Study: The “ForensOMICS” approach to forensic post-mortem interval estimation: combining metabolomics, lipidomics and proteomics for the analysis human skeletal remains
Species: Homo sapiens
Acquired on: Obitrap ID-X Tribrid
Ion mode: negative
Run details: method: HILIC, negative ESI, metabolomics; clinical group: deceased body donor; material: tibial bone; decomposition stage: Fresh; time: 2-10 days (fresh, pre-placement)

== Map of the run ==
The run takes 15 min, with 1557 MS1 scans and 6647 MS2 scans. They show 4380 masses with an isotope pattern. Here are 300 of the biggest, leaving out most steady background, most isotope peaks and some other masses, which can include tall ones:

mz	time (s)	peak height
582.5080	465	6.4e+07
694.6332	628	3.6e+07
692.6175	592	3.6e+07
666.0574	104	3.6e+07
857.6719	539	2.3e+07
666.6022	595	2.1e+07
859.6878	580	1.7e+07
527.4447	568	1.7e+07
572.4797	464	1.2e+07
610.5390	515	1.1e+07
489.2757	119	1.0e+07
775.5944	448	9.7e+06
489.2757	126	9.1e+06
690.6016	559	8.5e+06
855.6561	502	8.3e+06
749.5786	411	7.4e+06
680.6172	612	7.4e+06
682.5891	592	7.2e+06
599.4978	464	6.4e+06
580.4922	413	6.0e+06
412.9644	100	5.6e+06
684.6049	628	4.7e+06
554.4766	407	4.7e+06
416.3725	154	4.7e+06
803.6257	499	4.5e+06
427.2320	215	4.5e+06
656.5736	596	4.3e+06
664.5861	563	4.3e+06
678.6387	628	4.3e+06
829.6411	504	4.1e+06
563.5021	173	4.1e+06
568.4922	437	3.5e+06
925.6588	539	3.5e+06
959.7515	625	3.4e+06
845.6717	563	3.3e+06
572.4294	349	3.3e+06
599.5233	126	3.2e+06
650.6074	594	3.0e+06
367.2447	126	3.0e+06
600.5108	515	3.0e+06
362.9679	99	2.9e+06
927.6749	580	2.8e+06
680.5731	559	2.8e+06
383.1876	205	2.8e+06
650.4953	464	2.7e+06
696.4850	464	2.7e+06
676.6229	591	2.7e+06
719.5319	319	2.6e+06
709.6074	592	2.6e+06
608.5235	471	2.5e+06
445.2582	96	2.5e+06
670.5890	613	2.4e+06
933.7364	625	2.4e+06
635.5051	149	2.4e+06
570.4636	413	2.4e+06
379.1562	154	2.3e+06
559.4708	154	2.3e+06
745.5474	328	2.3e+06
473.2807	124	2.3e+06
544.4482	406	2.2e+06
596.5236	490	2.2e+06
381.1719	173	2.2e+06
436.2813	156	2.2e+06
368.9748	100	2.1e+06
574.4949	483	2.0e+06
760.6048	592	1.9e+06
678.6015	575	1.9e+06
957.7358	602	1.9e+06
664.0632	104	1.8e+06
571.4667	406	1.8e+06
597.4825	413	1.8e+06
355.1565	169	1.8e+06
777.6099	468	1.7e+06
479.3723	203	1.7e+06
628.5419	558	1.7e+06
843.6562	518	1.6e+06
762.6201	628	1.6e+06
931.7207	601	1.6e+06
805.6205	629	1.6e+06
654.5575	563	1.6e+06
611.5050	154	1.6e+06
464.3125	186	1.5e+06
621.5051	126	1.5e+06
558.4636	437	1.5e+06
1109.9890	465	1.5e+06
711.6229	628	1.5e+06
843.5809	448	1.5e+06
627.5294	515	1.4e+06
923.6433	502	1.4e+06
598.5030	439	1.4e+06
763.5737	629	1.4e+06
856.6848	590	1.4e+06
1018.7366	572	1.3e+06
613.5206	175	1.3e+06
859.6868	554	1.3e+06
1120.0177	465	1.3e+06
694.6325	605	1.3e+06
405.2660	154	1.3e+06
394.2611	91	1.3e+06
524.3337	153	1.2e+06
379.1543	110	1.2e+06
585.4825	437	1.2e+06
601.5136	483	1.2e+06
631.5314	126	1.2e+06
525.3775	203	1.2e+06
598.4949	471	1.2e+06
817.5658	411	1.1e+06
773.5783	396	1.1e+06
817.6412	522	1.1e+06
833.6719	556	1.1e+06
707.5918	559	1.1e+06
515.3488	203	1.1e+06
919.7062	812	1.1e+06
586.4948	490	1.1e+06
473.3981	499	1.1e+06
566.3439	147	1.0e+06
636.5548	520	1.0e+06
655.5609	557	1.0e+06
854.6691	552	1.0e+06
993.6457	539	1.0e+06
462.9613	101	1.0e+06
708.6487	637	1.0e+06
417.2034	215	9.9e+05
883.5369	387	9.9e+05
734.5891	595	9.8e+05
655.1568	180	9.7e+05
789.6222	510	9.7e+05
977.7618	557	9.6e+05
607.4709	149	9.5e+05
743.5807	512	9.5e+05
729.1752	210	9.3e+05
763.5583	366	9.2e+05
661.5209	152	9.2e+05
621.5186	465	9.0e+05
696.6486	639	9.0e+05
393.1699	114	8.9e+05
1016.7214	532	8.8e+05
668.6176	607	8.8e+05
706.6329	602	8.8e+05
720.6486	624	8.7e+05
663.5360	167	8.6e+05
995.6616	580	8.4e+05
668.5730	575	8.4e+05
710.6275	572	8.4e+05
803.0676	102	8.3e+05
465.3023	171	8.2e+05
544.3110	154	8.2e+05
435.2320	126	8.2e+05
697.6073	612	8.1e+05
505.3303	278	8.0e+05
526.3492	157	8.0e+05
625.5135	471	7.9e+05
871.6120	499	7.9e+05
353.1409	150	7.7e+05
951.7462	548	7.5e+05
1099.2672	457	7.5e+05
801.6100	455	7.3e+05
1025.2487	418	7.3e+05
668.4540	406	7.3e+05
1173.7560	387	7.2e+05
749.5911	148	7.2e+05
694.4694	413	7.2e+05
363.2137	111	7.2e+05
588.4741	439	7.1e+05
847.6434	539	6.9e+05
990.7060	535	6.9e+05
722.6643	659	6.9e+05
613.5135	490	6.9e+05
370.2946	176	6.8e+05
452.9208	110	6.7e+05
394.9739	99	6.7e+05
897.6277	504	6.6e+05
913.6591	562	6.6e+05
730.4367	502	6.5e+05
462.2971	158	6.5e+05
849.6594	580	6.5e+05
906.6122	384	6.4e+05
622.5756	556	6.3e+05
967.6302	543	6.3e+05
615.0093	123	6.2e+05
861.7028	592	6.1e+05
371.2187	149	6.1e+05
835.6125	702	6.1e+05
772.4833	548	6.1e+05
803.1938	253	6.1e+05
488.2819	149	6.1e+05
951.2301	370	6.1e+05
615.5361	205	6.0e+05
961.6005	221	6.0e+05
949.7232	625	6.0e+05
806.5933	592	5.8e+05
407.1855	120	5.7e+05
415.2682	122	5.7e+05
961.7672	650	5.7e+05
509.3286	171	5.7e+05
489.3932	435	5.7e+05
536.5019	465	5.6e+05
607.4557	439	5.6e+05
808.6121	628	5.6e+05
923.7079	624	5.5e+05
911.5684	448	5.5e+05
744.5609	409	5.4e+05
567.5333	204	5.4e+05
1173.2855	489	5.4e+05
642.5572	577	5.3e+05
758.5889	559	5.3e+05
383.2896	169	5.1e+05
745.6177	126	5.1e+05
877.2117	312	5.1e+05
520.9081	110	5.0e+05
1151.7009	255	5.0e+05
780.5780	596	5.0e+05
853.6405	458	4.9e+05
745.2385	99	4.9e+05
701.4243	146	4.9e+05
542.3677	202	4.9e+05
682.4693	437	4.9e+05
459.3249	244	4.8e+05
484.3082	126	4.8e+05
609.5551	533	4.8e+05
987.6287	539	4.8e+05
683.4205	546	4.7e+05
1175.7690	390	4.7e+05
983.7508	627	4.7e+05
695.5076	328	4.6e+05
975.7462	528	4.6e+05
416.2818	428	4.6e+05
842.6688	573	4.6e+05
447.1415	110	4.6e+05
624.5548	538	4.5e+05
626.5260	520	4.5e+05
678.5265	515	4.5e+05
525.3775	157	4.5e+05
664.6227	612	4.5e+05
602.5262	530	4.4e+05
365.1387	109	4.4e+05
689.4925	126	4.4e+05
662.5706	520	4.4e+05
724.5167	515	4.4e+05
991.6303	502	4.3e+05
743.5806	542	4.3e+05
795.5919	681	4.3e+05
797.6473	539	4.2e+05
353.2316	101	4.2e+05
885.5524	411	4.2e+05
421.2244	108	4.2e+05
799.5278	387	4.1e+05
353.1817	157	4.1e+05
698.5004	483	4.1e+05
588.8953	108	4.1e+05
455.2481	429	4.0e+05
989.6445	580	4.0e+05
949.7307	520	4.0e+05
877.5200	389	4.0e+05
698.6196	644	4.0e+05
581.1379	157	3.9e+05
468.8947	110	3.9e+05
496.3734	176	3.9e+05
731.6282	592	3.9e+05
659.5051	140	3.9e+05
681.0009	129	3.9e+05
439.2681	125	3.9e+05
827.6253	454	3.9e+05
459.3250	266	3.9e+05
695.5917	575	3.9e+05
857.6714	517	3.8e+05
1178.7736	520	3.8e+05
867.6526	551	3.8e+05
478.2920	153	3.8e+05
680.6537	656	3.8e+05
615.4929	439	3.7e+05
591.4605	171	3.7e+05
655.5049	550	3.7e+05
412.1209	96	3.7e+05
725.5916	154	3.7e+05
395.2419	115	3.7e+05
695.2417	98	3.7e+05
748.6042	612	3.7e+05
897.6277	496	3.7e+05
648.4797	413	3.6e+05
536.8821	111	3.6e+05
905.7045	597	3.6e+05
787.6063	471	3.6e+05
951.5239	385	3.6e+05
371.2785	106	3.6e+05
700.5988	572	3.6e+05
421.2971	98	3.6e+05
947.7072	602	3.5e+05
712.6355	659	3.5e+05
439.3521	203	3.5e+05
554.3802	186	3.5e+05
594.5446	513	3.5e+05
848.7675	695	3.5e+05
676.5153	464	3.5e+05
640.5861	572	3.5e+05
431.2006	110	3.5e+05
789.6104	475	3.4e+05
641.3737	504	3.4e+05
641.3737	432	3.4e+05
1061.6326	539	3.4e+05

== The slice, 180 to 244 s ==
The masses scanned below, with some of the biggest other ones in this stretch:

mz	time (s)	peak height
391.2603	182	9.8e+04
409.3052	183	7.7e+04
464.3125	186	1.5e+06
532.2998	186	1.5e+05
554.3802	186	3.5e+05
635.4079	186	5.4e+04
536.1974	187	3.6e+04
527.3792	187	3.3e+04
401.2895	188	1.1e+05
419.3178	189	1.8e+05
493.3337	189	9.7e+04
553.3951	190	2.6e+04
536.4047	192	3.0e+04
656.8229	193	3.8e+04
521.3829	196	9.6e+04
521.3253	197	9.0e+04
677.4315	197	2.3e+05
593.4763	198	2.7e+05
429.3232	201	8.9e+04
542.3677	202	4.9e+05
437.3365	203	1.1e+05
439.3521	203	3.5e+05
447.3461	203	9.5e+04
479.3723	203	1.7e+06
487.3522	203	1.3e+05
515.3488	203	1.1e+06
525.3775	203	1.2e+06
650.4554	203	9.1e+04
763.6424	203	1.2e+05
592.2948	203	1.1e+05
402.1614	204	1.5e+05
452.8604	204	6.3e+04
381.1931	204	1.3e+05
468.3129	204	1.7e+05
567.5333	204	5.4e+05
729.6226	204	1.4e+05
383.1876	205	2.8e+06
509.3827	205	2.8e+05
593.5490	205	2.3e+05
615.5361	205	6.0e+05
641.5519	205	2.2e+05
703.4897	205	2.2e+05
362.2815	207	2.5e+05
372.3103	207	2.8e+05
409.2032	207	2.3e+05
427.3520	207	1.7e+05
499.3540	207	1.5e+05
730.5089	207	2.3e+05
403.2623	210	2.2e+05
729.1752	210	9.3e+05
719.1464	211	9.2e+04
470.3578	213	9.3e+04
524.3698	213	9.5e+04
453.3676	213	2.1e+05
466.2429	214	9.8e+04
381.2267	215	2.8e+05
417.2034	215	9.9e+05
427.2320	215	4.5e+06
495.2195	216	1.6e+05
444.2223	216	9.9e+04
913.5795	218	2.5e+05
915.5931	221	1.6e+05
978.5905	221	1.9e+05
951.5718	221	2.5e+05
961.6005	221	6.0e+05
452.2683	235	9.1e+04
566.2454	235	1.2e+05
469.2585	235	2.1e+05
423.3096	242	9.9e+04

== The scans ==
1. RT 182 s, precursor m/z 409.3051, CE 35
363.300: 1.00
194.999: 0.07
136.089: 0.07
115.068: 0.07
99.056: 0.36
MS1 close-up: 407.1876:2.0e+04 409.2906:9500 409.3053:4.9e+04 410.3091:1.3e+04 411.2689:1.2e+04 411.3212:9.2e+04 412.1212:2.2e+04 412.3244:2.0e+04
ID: Mass differences fit CH2O2 to 363.300. Formula candidates: C23H41N2O4- 0.74. Assuming C23H41N2O4-: fragment formulas: 363.300 C22H39N2O2-, 99.056 C4H7N2O-. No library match.

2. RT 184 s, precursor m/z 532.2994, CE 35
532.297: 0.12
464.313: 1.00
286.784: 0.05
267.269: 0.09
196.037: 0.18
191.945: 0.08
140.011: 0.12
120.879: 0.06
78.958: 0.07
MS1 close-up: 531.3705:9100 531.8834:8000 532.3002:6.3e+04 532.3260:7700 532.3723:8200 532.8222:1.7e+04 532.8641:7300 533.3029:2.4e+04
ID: A weak lead: LPE O-18:1, C23H48NO6P, [M-H+HCOONa]-. Another ion of the same compound would help confirm this.
Peak assignments:
  m/z 78.958 O3P-
  m/z 267.269 C18H35O-
  m/z 532.297 C24H48NNaO8P- precursor

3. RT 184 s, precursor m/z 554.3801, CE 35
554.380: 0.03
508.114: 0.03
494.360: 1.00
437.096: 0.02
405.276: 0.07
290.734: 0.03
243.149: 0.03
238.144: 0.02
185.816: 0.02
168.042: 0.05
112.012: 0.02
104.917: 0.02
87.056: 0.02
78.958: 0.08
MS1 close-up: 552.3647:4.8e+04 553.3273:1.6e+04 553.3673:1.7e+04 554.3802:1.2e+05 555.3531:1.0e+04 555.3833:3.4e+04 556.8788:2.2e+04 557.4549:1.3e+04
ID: A weak lead: LPC O-18:0, C26H56NO6P, [M+HCOO]-.
Peak assignments:
  m/z 78.958 O3P-
  m/z 168.042 C4H11NO4P-
  m/z 405.276 C21H42O5P- loss of C6H15NO3
  m/z 494.360 C25H53NO6P- loss of C2H4O2
  m/z 554.380 C27H57NO8P- precursor

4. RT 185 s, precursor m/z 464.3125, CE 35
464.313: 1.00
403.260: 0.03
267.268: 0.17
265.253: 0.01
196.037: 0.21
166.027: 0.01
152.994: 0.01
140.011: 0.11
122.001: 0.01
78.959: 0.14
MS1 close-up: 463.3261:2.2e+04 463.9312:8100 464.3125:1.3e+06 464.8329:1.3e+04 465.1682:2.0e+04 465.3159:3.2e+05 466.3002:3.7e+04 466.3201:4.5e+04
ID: Comes out with scan 2, and together they fit one molecule, C23H48NO6P, as [M-H+HCOONa]- there and [M-H]- here. The ion is then C23H47NO6P-.
Peak assignments:
  m/z 78.959 O3P-
  m/z 140.011 C2H7NO4P-
  m/z 152.994 C3H6O5P-
  m/z 196.037 C5H11NO5P-
  m/z 267.268 C18H35O- loss of C5H12NO5P
  m/z 403.260 C21H40O5P- loss of C2H7NO
  m/z 464.313 C23H47NO6P- precursor

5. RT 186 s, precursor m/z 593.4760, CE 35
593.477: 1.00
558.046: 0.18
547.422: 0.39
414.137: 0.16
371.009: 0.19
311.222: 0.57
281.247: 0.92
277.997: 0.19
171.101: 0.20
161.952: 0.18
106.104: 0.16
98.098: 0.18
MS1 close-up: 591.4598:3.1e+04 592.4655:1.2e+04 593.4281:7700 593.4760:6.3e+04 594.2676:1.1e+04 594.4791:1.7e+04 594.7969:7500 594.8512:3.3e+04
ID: The ion is C36H65O6-. A better scan would help confirm this.
Peak assignments:
  m/z 171.101 C9H15O3-
  m/z 281.247 C18H33O2-
  m/z 311.222 C18H31O4-
  m/z 593.477 C36H65O6- precursor

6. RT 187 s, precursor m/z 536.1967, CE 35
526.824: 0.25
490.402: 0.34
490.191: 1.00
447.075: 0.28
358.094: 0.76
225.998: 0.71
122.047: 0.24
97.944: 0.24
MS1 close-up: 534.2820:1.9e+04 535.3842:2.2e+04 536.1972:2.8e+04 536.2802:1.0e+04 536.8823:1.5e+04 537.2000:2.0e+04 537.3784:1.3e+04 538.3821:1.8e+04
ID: Mass differences fit CH2O2 to 490.191. No confident formula. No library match.

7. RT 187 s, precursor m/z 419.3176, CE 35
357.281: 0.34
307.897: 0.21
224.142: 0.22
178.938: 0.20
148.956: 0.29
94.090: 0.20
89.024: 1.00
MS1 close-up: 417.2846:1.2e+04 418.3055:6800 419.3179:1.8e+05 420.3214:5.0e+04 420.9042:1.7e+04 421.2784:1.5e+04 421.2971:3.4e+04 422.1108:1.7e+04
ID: Formula candidates: C26H43O4- 0.58. If right, neutral C26H44O4, [M-H]-. Assuming C26H43O4-: assigned ions: 357.281 C24H37O2-, 89.024 C3H5O3-. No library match.

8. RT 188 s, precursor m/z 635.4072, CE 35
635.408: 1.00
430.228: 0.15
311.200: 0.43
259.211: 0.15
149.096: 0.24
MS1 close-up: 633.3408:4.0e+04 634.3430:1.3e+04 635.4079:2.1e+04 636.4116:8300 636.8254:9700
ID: [M-H]- of C43H56O4; a weak lead is CC(C)(C)c1ccc(O)c(Cc2cc(C(C)(C)C)cc(Cc3cc(C(C)(C)C)cc(Cc4cc(C(C)(C)C)ccc4O)c3O)c2O)c1 or something close to it. A better scan would help confirm this.
Possible structures for C43H56O4 [M-H]- (probability):
  CC(C)(C)c1ccc(O)c(Cc2cc(C(C)(C)C)cc(Cc3cc(C(C)(C)C)cc(Cc4cc(C(C)(C)C)ccc4O)c3O)c2O)c1 (0.33)
  CC(C)(C)c1cc(Cc2ccc(O)c(C(C)(C)C)c2)c(O)c(Cc2cc(C(C)(C)C)cc(Cc3ccc(O)c(C(C)(C)C)c3)c2O)c1 (0.06)
  CC(C)(C)c1cc(Cc2cc(Cc3cc(Cc4ccc(O)c(C(C)(C)C)c4)cc(C(C)(C)C)c3O)c(O)c(C(C)(C)C)c2)ccc1O (0.03)
  none of these (0.58)
Peak assignments:
  m/z 149.096 C10H13O-
  m/z 311.200 C21H27O2-
  m/z 635.408 C43H55O4- precursor

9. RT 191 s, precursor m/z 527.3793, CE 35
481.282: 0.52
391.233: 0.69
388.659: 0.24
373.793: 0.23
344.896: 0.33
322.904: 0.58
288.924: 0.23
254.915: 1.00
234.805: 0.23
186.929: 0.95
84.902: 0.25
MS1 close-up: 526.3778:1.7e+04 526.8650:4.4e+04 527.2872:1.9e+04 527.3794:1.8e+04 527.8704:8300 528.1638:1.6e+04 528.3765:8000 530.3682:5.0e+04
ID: Tentative composition C30H53O7-. What was isolated is the M+2 isotope of that ion. The spectrum may be mixed.

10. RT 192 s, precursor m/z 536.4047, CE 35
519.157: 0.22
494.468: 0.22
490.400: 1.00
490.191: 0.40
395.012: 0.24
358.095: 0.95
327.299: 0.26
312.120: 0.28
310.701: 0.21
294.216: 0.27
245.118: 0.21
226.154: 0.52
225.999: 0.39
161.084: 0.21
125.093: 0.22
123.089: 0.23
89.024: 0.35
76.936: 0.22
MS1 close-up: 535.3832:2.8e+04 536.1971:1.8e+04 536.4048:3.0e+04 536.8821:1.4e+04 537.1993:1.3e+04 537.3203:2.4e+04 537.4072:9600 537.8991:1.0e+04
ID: Mass differences fit CH2O2 to 490.400. No confident formula. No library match. The spectrum may be mixed.

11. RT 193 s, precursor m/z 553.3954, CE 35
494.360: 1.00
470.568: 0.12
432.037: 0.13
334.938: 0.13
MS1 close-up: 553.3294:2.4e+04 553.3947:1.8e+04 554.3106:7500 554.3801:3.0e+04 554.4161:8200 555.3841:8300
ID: Tentative composition C30H58NaO5S-. Another ion of the same compound would help confirm this. Some main peaks are unassigned, so the spectrum may be mixed. The spectrum may be mixed.

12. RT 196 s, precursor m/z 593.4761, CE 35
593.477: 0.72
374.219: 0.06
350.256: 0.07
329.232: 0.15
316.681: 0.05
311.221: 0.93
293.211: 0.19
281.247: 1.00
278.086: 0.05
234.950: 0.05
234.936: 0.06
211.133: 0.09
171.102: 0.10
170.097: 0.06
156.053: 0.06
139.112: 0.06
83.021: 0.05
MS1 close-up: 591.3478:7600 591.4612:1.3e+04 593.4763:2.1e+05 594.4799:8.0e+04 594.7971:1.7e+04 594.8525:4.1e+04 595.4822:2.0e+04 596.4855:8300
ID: The ion is C36H65O6-.
Peak assignments:
  m/z 139.112 C9H15O-
  m/z 171.102 C9H15O3-
  m/z 211.133 C12H19O3-
  m/z 281.247 C18H33O2-
  m/z 293.211 C18H29O3-
  m/z 311.221 C18H31O4-
  m/z 329.232 C18H33O5-
  m/z 593.477 C36H65O6- precursor

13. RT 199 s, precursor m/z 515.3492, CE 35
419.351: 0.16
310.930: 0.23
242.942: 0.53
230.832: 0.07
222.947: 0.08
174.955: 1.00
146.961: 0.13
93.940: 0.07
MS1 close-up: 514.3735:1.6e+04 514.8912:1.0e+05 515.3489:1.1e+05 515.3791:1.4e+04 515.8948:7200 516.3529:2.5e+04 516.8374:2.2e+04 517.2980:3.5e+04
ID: Tentative composition C29H52ClO5-. Another ion of the same compound would help confirm this. Some main peaks are unassigned, so the spectrum may be mixed. The spectrum may be mixed.

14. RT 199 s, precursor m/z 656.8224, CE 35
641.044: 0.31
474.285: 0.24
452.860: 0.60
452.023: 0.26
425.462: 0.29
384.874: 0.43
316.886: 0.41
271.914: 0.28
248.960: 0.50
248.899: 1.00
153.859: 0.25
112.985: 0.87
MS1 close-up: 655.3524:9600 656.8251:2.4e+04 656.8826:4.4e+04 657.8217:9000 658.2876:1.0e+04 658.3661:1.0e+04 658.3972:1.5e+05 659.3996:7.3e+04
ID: Reads as inorganic or metal-containing ion. The spectrum may be mixed.

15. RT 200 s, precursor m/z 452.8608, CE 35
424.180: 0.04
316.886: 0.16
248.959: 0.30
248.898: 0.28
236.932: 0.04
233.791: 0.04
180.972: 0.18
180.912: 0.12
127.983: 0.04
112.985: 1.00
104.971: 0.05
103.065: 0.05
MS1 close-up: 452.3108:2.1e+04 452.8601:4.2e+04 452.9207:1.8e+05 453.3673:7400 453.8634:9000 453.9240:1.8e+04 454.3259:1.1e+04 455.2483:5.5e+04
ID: Reads as inorganic or metal-containing ion. The spectrum may be mixed.

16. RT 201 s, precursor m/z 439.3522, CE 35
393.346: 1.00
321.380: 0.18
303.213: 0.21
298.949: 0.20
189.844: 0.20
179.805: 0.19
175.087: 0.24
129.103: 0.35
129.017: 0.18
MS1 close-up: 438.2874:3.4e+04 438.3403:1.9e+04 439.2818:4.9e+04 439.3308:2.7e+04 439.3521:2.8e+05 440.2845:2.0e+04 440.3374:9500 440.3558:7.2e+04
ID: Mass differences fit CH2O2 to 393.346. Formula candidates: C25H47N2O4- 0.71. Assuming C25H47N2O4-: peaks explained: 393.346 C24H45N2O2-, 175.087 C10H11N2O-, 129.103 C6H13N2O-, 129.017 C5H5O4-. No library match.

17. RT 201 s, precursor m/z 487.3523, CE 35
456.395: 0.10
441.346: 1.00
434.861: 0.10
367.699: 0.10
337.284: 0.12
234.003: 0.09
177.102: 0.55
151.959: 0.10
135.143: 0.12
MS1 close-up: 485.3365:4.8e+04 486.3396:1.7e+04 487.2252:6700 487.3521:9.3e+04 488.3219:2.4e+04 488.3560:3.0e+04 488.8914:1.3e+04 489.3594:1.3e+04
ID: Tentative composition C29H47N2O4-.
Peak assignments:
  m/z 177.102 C10H13N2O-
  m/z 337.284 C20H37N2O2- loss of C9H10O2
  m/z 441.346 C28H45N2O2- loss of CH2O2

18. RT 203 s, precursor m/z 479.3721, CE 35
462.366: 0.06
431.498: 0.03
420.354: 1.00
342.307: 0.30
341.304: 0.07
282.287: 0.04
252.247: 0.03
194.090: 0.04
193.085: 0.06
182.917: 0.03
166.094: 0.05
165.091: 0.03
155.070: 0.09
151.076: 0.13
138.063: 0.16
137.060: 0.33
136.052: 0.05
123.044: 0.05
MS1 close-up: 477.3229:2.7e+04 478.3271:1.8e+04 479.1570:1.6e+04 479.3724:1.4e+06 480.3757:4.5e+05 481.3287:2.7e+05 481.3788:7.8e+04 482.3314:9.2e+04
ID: Appears at about the same time as scan 13, and together they fit one molecule, C29H52O5, as [M+Cl]- there and [M-H]- here. The ion is then C29H51O5-.

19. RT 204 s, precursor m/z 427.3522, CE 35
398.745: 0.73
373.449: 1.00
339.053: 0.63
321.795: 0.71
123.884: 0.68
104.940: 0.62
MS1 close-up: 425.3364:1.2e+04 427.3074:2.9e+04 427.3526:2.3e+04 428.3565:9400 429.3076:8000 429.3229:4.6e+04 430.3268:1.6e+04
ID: Tentative composition C24H47N2O4-. A better scan would help confirm this. Some main peaks are unassigned, so the spectrum may be mixed. The spectrum may be mixed.

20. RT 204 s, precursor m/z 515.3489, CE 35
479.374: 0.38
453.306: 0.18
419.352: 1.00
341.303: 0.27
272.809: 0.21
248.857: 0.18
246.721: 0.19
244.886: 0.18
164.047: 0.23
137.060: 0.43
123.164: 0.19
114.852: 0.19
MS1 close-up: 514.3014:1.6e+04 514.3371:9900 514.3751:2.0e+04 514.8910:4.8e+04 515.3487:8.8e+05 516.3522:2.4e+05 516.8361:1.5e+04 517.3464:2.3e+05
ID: Tentative composition C29H52ClO5-. Another ion of the same compound would help confirm this.
Peak assignments:
  m/z 137.060 C8H9O2-
  m/z 341.303 C21H41O3- loss of C8H11ClO2
  m/z 419.352 C27H47O3- loss of C2H5ClO2
  m/z 479.374 C29H51O5- loss of HCl

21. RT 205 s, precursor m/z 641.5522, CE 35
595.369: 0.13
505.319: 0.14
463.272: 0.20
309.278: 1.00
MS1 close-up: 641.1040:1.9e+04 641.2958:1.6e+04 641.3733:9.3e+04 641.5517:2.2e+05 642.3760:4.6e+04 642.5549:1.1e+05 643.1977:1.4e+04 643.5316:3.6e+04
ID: C42H73O4-; most likely C42H74O4 as [M-H]-. No structure assigned.
Possible structures for C42H74O4 [M-H]- (probability):
  9-[(Z)-icos-11-enoyl]oxydocosa-10,13,16-trienoic acid, CCCCCC=CCC=CCC=CC(CCCCCCCC(=O)O)OC(=O)CCCCCCCCCC=CCCCCCCCC (0.19)
  CCC=CCC=CCC=CCC=CCCCCCCCCC(=O)OC(CCCCCCCCCCC)CCCCCCCC(=O)O (0.05)
  none of these (0.76)
Peak assignments:
  m/z 309.278 C20H37O2-

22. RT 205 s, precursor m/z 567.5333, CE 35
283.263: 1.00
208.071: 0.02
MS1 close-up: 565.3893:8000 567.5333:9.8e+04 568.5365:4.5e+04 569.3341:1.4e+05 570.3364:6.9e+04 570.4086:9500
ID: Tentative composition C36H71O4-.
Peak assignments:
  m/z 283.263 C18H35O2-

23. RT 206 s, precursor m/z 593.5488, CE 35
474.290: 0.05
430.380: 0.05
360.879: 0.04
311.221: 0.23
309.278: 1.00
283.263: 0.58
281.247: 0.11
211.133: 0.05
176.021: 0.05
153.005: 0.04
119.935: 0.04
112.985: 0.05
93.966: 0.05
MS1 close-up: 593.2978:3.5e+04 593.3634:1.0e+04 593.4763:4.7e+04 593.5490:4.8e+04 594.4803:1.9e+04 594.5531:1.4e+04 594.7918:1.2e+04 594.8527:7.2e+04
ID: The ion is C38H73O4-. Class: Fatty Acyls.
Peak assignments:
  m/z 211.133 C12H19O3-
  m/z 281.247 C18H33O2-
  m/z 283.263 C18H35O2-
  m/z 309.278 C20H37O2-
  m/z 311.221 C18H31O4-

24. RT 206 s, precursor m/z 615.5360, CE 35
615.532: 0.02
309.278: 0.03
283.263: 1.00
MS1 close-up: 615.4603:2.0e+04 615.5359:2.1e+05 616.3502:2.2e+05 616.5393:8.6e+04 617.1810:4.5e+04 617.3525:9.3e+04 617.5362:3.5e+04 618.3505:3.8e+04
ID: C38H72NaO4-; most likely C38H74O4 as [M+Na-2H]-. No structure assigned. Another ion of the same compound would help confirm this.
Peak assignments:
  m/z 283.263 C18H35O2-
  m/z 615.532 C38H72NaO4- precursor

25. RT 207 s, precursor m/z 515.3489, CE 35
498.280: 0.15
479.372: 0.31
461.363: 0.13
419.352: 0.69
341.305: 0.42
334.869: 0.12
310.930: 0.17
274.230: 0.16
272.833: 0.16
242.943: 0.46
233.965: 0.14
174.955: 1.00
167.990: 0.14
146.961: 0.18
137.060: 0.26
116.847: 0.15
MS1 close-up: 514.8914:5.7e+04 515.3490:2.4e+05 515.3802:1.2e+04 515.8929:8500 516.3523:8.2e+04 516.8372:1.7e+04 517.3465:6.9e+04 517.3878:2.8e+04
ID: Tentative composition C29H52ClO5-. Another ion of the same compound would help confirm this. Some main peaks are unassigned, so the spectrum may be mixed.

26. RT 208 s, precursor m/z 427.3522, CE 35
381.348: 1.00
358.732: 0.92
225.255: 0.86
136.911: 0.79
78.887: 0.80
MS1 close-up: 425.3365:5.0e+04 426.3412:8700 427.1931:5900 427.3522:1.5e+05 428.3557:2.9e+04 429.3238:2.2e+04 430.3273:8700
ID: Tentative composition C24H47N2O4-. A better scan would help confirm this. Some main peaks are unassigned, so the spectrum may be mixed.

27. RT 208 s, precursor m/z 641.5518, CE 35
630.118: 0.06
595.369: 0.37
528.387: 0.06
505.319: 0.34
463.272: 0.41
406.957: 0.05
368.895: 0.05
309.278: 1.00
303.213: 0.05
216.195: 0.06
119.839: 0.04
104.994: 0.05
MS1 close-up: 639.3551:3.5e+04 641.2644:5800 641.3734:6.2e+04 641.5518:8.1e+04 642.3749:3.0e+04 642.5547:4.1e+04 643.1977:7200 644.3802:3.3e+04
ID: C42H73O4-; most likely C42H74O4 as [M-H]-. No structure assigned. Some main peaks are unassigned, so the spectrum may be mixed.

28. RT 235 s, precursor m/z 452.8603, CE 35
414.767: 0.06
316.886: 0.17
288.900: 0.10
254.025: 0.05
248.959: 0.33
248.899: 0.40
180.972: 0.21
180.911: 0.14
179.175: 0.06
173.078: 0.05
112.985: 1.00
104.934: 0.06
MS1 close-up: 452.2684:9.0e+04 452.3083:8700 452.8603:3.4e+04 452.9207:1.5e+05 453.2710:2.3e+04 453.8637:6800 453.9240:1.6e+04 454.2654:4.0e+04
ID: Reads as inorganic or metal-containing ion. The spectrum may be mixed.

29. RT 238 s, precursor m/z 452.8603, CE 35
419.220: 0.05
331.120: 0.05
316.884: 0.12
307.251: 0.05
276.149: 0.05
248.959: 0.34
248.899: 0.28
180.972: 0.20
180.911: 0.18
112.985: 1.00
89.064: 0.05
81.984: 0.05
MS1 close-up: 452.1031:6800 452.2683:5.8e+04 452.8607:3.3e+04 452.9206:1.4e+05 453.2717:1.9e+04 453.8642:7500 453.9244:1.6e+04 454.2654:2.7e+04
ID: Reads as inorganic or metal-containing ion. The spectrum may be mixed.

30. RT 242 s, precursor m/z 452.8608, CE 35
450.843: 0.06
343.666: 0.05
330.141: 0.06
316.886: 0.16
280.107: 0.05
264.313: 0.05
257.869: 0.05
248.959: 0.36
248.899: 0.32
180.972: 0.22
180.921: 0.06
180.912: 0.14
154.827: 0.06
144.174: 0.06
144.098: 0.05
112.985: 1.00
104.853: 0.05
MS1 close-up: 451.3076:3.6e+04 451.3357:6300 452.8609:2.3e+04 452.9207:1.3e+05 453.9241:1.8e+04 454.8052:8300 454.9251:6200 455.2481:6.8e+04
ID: Reads as inorganic or metal-containing ion. The spectrum may be mixed.

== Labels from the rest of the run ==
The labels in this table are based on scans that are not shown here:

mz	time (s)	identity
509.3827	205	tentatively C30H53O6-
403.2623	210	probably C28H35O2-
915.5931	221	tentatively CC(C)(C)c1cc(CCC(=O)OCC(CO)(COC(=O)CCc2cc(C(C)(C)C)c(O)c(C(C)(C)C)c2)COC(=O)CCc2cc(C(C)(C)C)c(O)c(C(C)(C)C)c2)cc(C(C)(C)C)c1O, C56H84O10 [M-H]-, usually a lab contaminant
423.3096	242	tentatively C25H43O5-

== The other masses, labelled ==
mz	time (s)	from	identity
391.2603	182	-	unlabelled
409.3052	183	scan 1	unlabelled
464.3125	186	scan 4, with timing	probably [M-H]- of the molecule that gives 532.2998 (tentatively LPE O-18:1)
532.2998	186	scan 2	tentatively LPE O-18:1, C23H48NO6P [M-H+HCOONa]-
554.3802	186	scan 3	tentatively LPC O-18:0, C26H56NO6P [M+HCOO]-
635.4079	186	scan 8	tentatively CC(C)(C)c1ccc(O)c(Cc2cc(C(C)(C)C)cc(Cc3cc(C(C)(C)C)cc(Cc4cc(C(C)(C)C)ccc4O)c3O)c2O)c1 or an isomer, C43H56O4 [M-H]-, usually a lab contaminant
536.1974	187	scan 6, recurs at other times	unlabelled (perhaps background, or a peak's tail)
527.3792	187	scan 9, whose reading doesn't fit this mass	unlabelled
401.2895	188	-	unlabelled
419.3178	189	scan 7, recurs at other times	unlabelled (perhaps background, or a peak's tail)
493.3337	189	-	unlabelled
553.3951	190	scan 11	tentatively C30H58NaO5S- (the spectrum may be mixed)
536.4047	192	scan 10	unlabelled
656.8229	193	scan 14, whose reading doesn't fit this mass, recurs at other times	unlabelled (perhaps background, or a peak's tail)
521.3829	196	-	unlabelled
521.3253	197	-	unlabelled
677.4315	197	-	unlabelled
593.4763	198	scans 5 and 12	probably C36H65O6-
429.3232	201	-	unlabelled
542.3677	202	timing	probably [M+NO3]- of the molecule that gives 479.3723 (C29H52O5)
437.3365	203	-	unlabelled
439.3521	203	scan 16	unlabelled
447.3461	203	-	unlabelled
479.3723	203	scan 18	probably C29H51O5- (the spectrum may be mixed), which with 525.3775, 515.3488 and 542.3677 fits [M-H]- of C29H52O5
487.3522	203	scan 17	tentatively C29H47N2O4-
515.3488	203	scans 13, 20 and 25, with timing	probably [M+Cl]- of the molecule that gives 479.3723 (C29H52O5)
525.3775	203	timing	probably [M+HCOO]- of the molecule that gives 479.3723 (C29H52O5)
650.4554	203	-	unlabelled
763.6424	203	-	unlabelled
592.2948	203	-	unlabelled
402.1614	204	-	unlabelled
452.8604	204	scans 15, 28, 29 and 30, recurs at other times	probably an inorganic or metal-containing ion (perhaps background, or a peak's tail)
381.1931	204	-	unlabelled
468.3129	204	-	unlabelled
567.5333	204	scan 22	tentatively C36H71O4-
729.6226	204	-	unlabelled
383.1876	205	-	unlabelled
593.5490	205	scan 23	C38H73O4-
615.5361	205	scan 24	probably C38H74O4 [M+Na-2H]-
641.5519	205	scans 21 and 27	probably C42H74O4 [M-H]-
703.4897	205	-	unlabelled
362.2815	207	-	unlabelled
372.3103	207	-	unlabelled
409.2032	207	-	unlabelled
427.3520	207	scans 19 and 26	tentatively C24H47N2O4- (the spectrum may be mixed)
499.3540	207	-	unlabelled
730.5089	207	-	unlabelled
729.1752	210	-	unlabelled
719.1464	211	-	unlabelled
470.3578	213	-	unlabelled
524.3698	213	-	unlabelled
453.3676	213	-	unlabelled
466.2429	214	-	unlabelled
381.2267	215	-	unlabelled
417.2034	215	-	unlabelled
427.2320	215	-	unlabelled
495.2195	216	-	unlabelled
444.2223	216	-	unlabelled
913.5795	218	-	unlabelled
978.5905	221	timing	probably [M+NO3]- of the molecule that gives 915.5931 (C56H84O10), usually a lab contaminant
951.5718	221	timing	probably [M+Cl]- of the molecule that gives 915.5931 (C56H84O10), usually a lab contaminant
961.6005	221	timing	probably [M+HCOO]- of the molecule that gives 915.5931 (C56H84O10), usually a lab contaminant
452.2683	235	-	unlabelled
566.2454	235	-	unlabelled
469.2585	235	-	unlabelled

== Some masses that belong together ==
- At 186 s, 2 masses probably come from one molecule, tentatively LPE O-18:1 (C23H48NO6P): 532.2998 [M-H+HCOONa]- and 464.3125 [M-H]-.
- At 203 s, 4 masses probably come from one molecule, C29H52O5: 479.3723 [M-H]-, 525.3775 [M+HCOO]-, 515.3488 [M+Cl]- and 542.3677 [M+NO3]-.
- At 221 s, 4 masses probably come from one molecule, tentatively CC(C)(C)c1cc(CCC(=O)OCC(CO)(COC(=O)CCc2cc(C(C)(C)C)c(O)c(C(C)(C)C)c2)COC(=O)CCc2cc(C(C)(C)C)c(O)c(C(C)(C)C)c2)cc(C(C)(C)C)c1O (C56H84O10), usually a lab contaminant: 915.5931 [M-H]-, 961.6005 [M+HCOO]-, 951.5718 [M+Cl]- and 978.5905 [M+NO3]-.